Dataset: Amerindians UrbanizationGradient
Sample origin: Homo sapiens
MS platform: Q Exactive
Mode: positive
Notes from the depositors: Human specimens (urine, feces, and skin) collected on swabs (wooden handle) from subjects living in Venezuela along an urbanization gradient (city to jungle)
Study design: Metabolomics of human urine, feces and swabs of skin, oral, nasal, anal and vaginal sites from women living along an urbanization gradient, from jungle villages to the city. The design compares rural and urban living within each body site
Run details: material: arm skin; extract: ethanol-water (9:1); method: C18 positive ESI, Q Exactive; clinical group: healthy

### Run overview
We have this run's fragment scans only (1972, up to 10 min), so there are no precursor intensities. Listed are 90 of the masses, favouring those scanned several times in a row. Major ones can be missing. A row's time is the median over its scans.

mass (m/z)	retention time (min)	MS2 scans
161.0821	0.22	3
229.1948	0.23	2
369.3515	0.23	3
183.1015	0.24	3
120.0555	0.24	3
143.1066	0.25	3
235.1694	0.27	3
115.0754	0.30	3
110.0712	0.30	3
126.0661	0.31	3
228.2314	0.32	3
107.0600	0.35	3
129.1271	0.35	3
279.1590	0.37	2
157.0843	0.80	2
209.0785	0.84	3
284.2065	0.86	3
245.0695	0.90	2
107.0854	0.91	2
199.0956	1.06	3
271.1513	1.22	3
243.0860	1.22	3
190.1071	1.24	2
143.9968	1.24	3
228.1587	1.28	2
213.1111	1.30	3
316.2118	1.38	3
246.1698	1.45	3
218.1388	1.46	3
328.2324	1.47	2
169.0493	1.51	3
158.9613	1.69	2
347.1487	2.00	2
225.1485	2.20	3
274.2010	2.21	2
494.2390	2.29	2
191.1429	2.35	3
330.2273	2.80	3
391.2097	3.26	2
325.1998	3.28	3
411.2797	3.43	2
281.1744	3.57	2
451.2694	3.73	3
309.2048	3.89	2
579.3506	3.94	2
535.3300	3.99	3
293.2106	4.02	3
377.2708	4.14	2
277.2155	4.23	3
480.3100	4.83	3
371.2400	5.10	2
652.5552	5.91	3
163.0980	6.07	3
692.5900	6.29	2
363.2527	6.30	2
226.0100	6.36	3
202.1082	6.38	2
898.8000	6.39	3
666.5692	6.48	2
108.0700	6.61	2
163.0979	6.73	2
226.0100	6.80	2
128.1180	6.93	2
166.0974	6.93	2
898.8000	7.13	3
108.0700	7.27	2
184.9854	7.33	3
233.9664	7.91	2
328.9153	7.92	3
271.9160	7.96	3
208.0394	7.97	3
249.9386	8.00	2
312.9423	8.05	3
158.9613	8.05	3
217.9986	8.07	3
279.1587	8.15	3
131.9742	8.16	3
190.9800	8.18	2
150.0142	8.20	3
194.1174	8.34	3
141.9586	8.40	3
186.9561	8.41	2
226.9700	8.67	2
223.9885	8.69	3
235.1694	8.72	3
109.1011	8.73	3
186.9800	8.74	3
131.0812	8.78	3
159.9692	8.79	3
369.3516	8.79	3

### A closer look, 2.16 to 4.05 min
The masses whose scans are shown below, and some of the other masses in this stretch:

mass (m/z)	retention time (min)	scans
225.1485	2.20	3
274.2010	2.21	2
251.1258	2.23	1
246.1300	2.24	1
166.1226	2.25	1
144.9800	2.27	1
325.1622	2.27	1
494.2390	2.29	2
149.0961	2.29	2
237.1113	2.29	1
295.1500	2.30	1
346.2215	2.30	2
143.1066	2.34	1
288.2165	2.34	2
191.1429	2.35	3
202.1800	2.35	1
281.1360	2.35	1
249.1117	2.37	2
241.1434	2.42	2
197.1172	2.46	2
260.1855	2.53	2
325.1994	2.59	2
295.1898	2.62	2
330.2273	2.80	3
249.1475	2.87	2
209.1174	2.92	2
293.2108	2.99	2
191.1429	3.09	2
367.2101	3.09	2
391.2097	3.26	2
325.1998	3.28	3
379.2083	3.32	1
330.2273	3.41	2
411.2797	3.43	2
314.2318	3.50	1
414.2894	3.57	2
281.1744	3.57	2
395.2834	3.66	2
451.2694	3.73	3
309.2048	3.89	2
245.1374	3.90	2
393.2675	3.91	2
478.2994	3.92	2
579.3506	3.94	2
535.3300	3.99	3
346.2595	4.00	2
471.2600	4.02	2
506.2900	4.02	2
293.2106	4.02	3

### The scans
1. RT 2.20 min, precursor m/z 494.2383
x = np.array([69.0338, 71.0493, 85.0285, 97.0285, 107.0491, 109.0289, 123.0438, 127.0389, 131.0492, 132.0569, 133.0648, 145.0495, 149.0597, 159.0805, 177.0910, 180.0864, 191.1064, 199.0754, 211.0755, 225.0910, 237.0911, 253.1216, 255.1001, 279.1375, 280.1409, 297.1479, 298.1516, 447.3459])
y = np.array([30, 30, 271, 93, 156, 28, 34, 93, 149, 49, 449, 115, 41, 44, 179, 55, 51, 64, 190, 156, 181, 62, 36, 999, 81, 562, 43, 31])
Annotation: Likely formula C25H32O9 ([M+NH4]+, ion C25H36NO9+). Confidence 0.98. Class: Lignan glycosides.
Annotated peaks:
  297.1479 C19H21O3+
  253.1216 C17H17O2+
  237.0911 C16H13O2+
  225.0910 C15H13O2+
  211.0755 C14H11O2+
  199.0754 C13H11O2+
  191.1064 C12H15O2+
  180.0864 C6H14NO5+
  177.0910 C11H13O2+
  159.0805 C11H11O+
  149.0597 C9H9O2+
  145.0495 C6H9O4+
  133.0648 C9H9O+
  131.0492 C9H7O+
  127.0389 C6H7O3+
  107.0491 C7H7O+
  97.0285 C5H5O2+
  85.0285 C4H5O2+
Ranked candidates for C25H32O9 [M+NH4]+:
  OCC1OC(Oc2ccc3cc2Oc2ccc(cc2)CCC(O)CC(O)CC3)C(O)C(O)C1O (in silico): 10%
  none of these: 90%

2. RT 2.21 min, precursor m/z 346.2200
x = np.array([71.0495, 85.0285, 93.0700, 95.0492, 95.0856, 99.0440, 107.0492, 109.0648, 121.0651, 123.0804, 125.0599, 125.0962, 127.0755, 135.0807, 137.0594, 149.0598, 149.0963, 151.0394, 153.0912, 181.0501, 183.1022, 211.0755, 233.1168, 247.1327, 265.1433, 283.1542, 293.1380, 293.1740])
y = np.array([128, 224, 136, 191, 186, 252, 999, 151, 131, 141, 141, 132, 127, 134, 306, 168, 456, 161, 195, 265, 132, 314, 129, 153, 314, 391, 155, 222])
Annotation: Tentative composition C17H32NO6+. A better scan would help confirm this. Confidence 0.64.
Annotated peaks:
  293.1740 C17H25O4+ loss of 2 H2O + NH3
  283.1542 C15H23O5+
  265.1433 C15H21O4+
  247.1327 C15H19O3+
  233.1168 C14H17O3+
  183.1022 C10H15O3+
  181.0501 C9H9O4+
  153.0912 C9H13O2+
  151.0394 C8H7O3+
  149.0963 C10H13O+
  149.0598 C9H9O2+
  137.0594 C8H9O2+
  135.0807 C9H11O+
  127.0755 C7H11O2+
  125.0599 C7H9O2+
  121.0651 C8H9O+
  109.0648 C7H9O+
  107.0492 C7H7O+
  99.0440 C5H7O2+
  95.0856 C7H11+
  95.0492 C6H7O+
  93.0700 C7H9+
  85.0285 C4H5O2+
  71.0495 C4H7O+

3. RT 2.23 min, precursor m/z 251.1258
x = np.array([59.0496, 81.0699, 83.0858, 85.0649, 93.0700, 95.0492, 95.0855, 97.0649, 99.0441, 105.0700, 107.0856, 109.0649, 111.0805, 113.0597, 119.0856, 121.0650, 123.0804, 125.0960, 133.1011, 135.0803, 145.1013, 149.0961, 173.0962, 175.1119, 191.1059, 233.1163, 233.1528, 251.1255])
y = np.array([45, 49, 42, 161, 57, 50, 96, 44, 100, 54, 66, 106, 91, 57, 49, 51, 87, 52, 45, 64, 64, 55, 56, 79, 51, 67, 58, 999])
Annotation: Tentative composition C12H20NaO4+. Confidence 0.63.
Annotated peaks:
  251.1255 C12H20NaO4+ (precursor)
  233.1163 C12H18NaO3+ loss of H2O
  191.1059 C12H15O2+
  175.1119 C12H15O+
  173.0962 C12H13O+
  149.0961 C10H13O+
  145.1013 C11H13+
  135.0803 C9H11O+
  121.0650 C8H9O+
  119.0856 C9H11+
  113.0597 C6H9O2+
  111.0805 C7H11O+
  109.0649 C7H9O+
  107.0856 C8H11+
  105.0700 C8H9+
  99.0441 C5H7O2+
  97.0649 C6H9O+
  95.0855 C7H11+
  95.0492 C6H7O+
  93.0700 C7H9+
  85.0649 C5H9O+
  83.0858 C6H11+
  81.0699 C6H9+
  59.0496 C3H7O+

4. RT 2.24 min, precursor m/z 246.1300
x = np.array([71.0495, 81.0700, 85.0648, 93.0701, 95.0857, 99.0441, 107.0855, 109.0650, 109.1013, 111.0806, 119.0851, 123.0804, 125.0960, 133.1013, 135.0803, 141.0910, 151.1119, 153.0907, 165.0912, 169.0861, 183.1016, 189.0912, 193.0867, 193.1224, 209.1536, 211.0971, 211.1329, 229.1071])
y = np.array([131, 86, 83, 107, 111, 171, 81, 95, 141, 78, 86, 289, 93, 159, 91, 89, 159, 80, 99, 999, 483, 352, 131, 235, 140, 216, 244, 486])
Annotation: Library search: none. No confident formula. By mass alone: 119.0851 C9H11+, 109.1013 C8H13+, 107.0855 C8H11+, 95.0857 C7H11+, 93.0701 C7H9+, 81.0700 C6H9+.

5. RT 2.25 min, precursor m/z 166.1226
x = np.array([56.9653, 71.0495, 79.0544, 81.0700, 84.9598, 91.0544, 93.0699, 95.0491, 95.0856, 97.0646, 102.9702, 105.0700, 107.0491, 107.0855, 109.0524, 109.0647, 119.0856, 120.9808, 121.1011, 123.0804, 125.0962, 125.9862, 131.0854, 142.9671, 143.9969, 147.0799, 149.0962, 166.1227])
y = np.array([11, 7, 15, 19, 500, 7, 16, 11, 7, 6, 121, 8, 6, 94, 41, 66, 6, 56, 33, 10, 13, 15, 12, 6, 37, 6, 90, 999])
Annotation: The ion is C10H16NO+.

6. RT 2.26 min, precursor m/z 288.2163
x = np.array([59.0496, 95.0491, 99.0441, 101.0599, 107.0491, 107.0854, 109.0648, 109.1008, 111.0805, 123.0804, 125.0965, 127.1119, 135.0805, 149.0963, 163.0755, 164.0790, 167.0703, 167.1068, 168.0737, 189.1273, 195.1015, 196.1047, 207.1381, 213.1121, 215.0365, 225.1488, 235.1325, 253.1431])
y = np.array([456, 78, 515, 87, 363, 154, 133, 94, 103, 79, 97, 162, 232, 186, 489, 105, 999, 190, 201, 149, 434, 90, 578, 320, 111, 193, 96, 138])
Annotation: Likely formula C15H26O4 ([M+NH4]+, ion C15H30NO4+). A better scan would help confirm this. Confidence 0.75.
Annotated peaks:
  225.1488 C13H21O3+
  207.1381 C13H19O2+
  189.1273 C13H17O+
  149.0963 C10H13O+
  135.0805 C9H11O+
  127.1119 C8H15O+
  111.0805 C7H11O+
  109.1008 C8H13+
  109.0648 C7H9O+
  107.0854 C8H11+
  107.0491 C7H7O+
  101.0599 C5H9O2+
  99.0441 C5H7O2+
  95.0491 C6H7O+
  59.0496 C3H7O+

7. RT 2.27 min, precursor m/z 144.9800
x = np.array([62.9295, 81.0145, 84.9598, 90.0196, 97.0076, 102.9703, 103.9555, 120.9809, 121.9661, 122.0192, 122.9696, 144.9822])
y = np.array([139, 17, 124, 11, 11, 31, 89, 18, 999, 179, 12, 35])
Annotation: Likely inorganic or metal-containing ion. Confidence 0.80.

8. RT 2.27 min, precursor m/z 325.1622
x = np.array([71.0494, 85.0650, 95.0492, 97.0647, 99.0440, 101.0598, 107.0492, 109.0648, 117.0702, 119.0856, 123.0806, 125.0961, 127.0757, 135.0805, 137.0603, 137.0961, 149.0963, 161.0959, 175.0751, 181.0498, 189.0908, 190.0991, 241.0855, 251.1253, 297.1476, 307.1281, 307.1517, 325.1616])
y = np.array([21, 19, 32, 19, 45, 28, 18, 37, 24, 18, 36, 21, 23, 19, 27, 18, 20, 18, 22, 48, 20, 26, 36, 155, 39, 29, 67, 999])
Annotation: Likely formula C15H26O6 ([M+Na]+, ion C15H26NaO6+). Confidence 0.74.
Annotated peaks:
  325.1616 C15H26NaO6+ (precursor)
  307.1517 C15H24NaO5+ loss of H2O
  251.1253 C12H20NaO4+ loss of C3H6O2
  190.0991 C12H14O2+•
  189.0908 C12H13O2+
  175.0751 C11H11O2+
  161.0959 C11H13O+
  149.0963 C10H13O+
  137.0961 C9H13O+
  137.0603 C8H9O2+
  135.0805 C9H11O+
  127.0757 C7H11O2+
  119.0856 C9H11+
  117.0702 C9H9+
  109.0648 C7H9O+
  107.0492 C7H7O+
  101.0598 C5H9O2+
  99.0440 C5H7O2+
  97.0647 C6H9O+
  95.0492 C6H7O+
  85.0650 C5H9O+
  71.0494 C4H7O+

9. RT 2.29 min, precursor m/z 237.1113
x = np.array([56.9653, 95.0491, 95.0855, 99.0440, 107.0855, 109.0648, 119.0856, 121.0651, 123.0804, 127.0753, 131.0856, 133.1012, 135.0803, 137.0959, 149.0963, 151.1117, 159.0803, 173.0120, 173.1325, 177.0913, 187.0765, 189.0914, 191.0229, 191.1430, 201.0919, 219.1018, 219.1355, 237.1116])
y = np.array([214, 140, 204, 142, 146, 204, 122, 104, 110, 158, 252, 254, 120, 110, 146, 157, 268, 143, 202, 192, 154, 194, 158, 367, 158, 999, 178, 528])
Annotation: Likely formula C13H16O4 ([M+H]+, ion C13H17O4+). Confidence 0.84.
Annotated peaks:
  237.1116 C13H17O4+ (precursor)
  219.1018 C13H15O3+ loss of H2O
  201.0919 C13H13O2+ loss of 2 H2O
  189.0914 C12H13O2+ loss of CH4O2
  187.0765 C12H11O2+
  177.0913 C11H13O2+ loss of C2H4O2
  159.0803 C11H11O+ loss of C2H6O3
  151.1117 C10H15O+ loss of C3H2O3
  149.0963 C10H13O+ loss of C3H4O3
  137.0959 C9H13O+
  135.0803 C9H11O+
  131.0856 C10H11+
  127.0753 C7H11O2+
  121.0651 C8H9O+
  119.0856 C9H11+
  109.0648 C7H9O+
  107.0855 C8H11+
  99.0440 C5H7O2+
  95.0855 C7H11+
  95.0491 C6H7O+
Ranked candidates for C13H16O4 [M+H]+:
  CC12CCC(=O)C(CCC(=O)O)=C1CCC2=O: 13%
  none of these: 87%

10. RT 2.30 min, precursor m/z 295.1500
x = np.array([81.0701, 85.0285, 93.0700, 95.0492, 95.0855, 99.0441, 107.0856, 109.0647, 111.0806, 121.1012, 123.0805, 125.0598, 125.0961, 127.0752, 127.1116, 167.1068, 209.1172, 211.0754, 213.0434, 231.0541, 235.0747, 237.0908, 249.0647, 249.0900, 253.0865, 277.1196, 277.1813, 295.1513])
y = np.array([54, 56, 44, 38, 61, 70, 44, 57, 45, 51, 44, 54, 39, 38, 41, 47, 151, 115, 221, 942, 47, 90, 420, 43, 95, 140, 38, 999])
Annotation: Tentative composition C14H24NaO5+. A better scan would help confirm this. Much of the strong signal is not assigned to this ion.

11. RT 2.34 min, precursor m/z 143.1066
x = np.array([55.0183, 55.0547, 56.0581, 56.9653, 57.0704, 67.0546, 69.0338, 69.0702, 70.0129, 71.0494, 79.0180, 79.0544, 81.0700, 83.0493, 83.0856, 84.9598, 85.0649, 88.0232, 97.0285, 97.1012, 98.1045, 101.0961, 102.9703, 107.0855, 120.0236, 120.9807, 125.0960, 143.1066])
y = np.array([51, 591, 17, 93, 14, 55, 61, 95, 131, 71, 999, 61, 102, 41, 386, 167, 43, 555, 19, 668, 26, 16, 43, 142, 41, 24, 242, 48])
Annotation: The ion is C8H15O2+. May be an in-source fragment. Confidence 1.00.
Annotated peaks:
  143.1066 C8H15O2+ (precursor)
  107.0855 C8H11+ loss of 2 H2O
  97.1012 C7H13+ loss of CH2O2
  85.0649 C5H9O+ loss of C3H6O
  83.0856 C6H11+ loss of C2H4O2
  83.0493 C5H7O+ loss of C3H8O
  81.0700 C6H9+ loss of C2H6O2
  79.0544 C6H7+
  71.0494 C4H7O+ loss of C4H8O
  69.0702 C5H9+ loss of C3H6O2
  69.0338 C4H5O+ loss of C4H10O
  67.0546 C5H7+ loss of C3H8O2
  55.0547 C4H7+ loss of C4H8O2
  55.0183 C3H3O+ loss of C5H12O

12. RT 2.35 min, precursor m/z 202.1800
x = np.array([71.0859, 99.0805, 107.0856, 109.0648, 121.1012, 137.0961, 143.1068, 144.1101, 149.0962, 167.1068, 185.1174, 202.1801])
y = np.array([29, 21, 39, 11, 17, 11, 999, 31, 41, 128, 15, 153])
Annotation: [M]+ of C11H24NO2, probably Hexanoylcholine, CCCCCC(=O)OCC[N+](C)(C)C. Confidence 0.72. Class: Organonitrogen compounds.
Annotated peaks:
  202.1801 C11H24NO2+ (precursor)
  143.1068 C8H15O2+ (piece *CCOC(=O)CCCCC)
Ranked candidates for C11H24NO2 [M]+:
  Hexanoylcholine, CCCCCC(=O)OCC[N+](C)(C)C: 72%
  none of these: 28%

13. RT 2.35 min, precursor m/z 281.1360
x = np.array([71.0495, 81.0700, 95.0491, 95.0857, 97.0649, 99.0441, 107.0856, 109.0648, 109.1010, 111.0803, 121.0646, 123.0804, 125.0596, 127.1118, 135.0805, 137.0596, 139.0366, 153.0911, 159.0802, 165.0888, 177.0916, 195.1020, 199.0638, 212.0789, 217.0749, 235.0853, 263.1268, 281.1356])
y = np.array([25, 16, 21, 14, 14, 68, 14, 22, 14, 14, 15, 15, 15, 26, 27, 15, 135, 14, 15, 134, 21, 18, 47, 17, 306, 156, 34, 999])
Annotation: Tentative composition C13H22NaO5+. This ion alone may not settle the call.

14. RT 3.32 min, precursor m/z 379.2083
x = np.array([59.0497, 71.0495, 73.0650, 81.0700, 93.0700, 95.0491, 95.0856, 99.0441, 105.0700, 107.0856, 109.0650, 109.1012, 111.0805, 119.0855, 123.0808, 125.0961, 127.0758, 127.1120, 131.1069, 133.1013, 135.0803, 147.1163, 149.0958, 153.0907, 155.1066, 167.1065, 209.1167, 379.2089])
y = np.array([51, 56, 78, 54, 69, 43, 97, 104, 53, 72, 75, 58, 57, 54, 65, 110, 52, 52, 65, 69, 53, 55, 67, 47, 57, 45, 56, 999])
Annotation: Tentative composition C19H32NaO6+. This ion alone may not settle the call. Confidence 0.76.
Annotated peaks:
  379.2089 C19H32NaO6+ (precursor)
  209.1167 C12H17O3+
  167.1065 C10H15O2+
  155.1066 C9H15O2+
  153.0907 C9H13O2+
  149.0958 C10H13O+
  147.1163 C11H15+
  135.0803 C9H11O+
  131.1069 C7H15O2+
  127.1120 C8H15O+
  127.0758 C7H11O2+
  119.0855 C9H11+
  111.0805 C7H11O+
  109.1012 C8H13+
  109.0650 C7H9O+
  107.0856 C8H11+
  105.0700 C8H9+
  99.0441 C5H7O2+
  95.0856 C7H11+
  95.0491 C6H7O+
  93.0700 C7H9+
  81.0700 C6H9+
  73.0650 C4H9O+
  71.0495 C4H7O+
  59.0497 C3H7O+

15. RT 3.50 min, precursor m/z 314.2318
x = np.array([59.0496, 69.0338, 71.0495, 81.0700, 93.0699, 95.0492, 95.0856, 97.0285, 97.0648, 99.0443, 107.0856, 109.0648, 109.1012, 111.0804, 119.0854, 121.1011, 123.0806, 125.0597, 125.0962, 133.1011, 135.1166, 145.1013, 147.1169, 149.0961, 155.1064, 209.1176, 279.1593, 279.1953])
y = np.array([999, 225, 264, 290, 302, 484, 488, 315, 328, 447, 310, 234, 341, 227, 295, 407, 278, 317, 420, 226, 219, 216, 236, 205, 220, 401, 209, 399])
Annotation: Likely formula C17H28O4 ([M+NH4]+, ion C17H32NO4+). Confidence 0.92.
Annotated peaks:
  279.1953 C17H27O3+ loss of H2O + NH3
  155.1064 C9H15O2+
  149.0961 C10H13O+
  147.1169 C11H15+
  145.1013 C11H13+
  135.1166 C10H15+
  125.0597 C7H9O2+
  119.0854 C9H11+
  111.0804 C7H11O+
  109.1012 C8H13+
  109.0648 C7H9O+
  107.0856 C8H11+
  99.0443 C5H7O2+
  97.0648 C6H9O+
  97.0285 C5H5O2+
  95.0856 C7H11+
  95.0492 C6H7O+
  93.0699 C7H9+
  81.0700 C6H9+
  71.0495 C4H7O+
  69.0338 C4H5O+
  59.0496 C3H7O+

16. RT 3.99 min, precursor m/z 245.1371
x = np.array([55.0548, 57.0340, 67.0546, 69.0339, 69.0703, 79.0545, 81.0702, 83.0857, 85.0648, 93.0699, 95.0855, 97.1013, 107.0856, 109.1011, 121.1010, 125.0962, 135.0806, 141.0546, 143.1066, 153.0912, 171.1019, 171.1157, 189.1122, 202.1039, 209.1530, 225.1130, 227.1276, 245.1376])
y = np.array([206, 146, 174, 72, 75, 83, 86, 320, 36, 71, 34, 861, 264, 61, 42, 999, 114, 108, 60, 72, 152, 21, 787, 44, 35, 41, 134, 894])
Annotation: The ion is C12H21O5+. Confidence 1.00.
Annotated peaks:
  245.1376 C12H21O5+ (precursor)
  227.1276 C12H19O4+ loss of H2O
  189.1122 C9H17O4+ loss of C3H4O
  171.1019 C9H15O3+ loss of C3H6O2
  153.0912 C9H13O2+ loss of C3H8O3
  143.1066 C8H15O2+
  141.0546 C7H9O3+
  135.0806 C9H11O+
  109.1011 C8H13+
  107.0856 C8H11+
  97.1013 C7H13+
  93.0699 C7H9+
  83.0857 C6H11+
  81.0702 C6H9+
  79.0545 C6H7+
  69.0703 C5H9+
  69.0339 C4H5O+
  67.0546 C5H7+
  57.0340 C3H5O+
  55.0548 C4H7+

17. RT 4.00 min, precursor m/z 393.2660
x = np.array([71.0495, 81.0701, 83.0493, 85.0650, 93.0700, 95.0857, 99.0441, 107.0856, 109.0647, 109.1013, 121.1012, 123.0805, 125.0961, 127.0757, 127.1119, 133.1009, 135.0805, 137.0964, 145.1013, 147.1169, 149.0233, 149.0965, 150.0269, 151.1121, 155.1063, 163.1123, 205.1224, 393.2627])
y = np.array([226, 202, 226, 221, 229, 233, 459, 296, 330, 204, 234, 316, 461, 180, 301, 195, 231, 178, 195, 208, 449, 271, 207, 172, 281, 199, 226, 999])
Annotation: Tentative composition C23H37O5+. A better scan would help confirm this. Confidence 0.65.
Annotated peaks:
  393.2627 C23H37O5+ (precursor)
  205.1224 C13H17O2+
  163.1123 C11H15O+
  155.1063 C9H15O2+
  151.1121 C10H15O+
  149.0965 C10H13O+
  149.0233 C8H5O3+
  147.1169 C11H15+
  145.1013 C11H13+
  137.0964 C9H13O+
  135.0805 C9H11O+
  127.1119 C8H15O+
  127.0757 C7H11O2+
  109.1013 C8H13+
  109.0647 C7H9O+
  107.0856 C8H11+
  99.0441 C5H7O2+
  95.0857 C7H11+
  93.0700 C7H9+
  85.0650 C5H9O+
  83.0493 C5H7O+
  81.0701 C6H9+
  71.0495 C4H7O+

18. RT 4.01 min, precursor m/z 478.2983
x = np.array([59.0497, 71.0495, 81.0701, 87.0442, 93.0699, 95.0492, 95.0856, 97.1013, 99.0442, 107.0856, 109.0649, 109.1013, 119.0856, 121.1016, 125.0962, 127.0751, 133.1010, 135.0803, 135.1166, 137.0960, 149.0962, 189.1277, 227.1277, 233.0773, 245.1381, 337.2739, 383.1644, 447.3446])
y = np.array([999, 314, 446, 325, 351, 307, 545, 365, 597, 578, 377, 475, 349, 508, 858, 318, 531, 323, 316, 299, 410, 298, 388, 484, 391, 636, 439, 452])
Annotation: Likely formula C23H40O9 ([M+NH4]+, ion C23H44NO9+). Confidence 0.83.
Annotated peaks:
  337.2739 C21H37O3+
  245.1381 C12H21O5+
  227.1277 C12H19O4+
  189.1277 C13H17O+
  149.0962 C10H13O+
  137.0960 C9H13O+
  135.1166 C10H15+
  135.0803 C9H11O+
  127.0751 C7H11O2+
  119.0856 C9H11+
  109.1013 C8H13+
  109.0649 C7H9O+
  107.0856 C8H11+
  99.0442 C5H7O2+
  97.1013 C7H13+
  95.0856 C7H11+
  95.0492 C6H7O+
  93.0699 C7H9+
  87.0442 C4H7O2+
  81.0701 C6H9+
  71.0495 C4H7O+
  59.0497 C3H7O+

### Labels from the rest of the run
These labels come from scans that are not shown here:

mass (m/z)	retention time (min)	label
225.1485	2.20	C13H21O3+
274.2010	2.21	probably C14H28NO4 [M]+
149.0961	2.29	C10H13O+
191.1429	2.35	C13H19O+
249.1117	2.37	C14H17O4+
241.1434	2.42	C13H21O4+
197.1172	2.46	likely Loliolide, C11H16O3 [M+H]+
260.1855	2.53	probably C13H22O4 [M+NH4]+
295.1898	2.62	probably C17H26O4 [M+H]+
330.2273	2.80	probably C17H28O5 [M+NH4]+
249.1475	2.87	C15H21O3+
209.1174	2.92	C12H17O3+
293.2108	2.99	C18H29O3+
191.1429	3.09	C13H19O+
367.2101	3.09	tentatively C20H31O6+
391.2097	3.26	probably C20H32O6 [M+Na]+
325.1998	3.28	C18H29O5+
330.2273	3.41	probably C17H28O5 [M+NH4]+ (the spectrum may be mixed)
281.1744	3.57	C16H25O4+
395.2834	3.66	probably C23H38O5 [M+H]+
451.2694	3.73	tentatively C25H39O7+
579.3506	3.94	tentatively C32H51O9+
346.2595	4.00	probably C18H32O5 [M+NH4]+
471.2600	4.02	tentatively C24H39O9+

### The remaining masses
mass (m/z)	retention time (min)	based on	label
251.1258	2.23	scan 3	tentatively C12H20NaO4+
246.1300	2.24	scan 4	unknown
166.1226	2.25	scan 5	probably C10H16NO+
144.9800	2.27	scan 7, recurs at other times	probably an inorganic or metal-containing ion (perhaps background, or a peak's tail)
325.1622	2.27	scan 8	probably C15H26O6 [M+Na]+
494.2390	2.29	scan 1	probably C25H32O9 [M+NH4]+
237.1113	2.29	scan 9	probably C13H16O4 [M+H]+
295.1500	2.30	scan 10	tentatively C14H24NaO5+ (the spectrum may be mixed)
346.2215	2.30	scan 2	tentatively C17H32NO6+
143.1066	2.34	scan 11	C8H15O2+
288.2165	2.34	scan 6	probably C15H26O4 [M+NH4]+
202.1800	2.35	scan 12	likely Hexanoylcholine, C11H24NO2 [M]+
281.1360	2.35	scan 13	tentatively C13H22NaO5+
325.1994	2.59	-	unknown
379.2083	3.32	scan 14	tentatively C19H32NaO6+
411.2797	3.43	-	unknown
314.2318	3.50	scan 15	probably C17H28O4 [M+NH4]+
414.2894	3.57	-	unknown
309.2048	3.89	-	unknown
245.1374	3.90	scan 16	C12H21O5+
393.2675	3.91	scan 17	tentatively C23H37O5+
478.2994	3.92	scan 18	probably C23H40O9 [M+NH4]+
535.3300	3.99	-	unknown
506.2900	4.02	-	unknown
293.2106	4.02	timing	probably [M+H-2H2O]+ of the molecule that gives 346.2595 (C18H32O5)

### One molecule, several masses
- At 4.00 min, 2 masses probably come from one molecule, C18H32O5: 346.2595 [M+NH4]+ and 293.2106 [M+H-2H2O]+.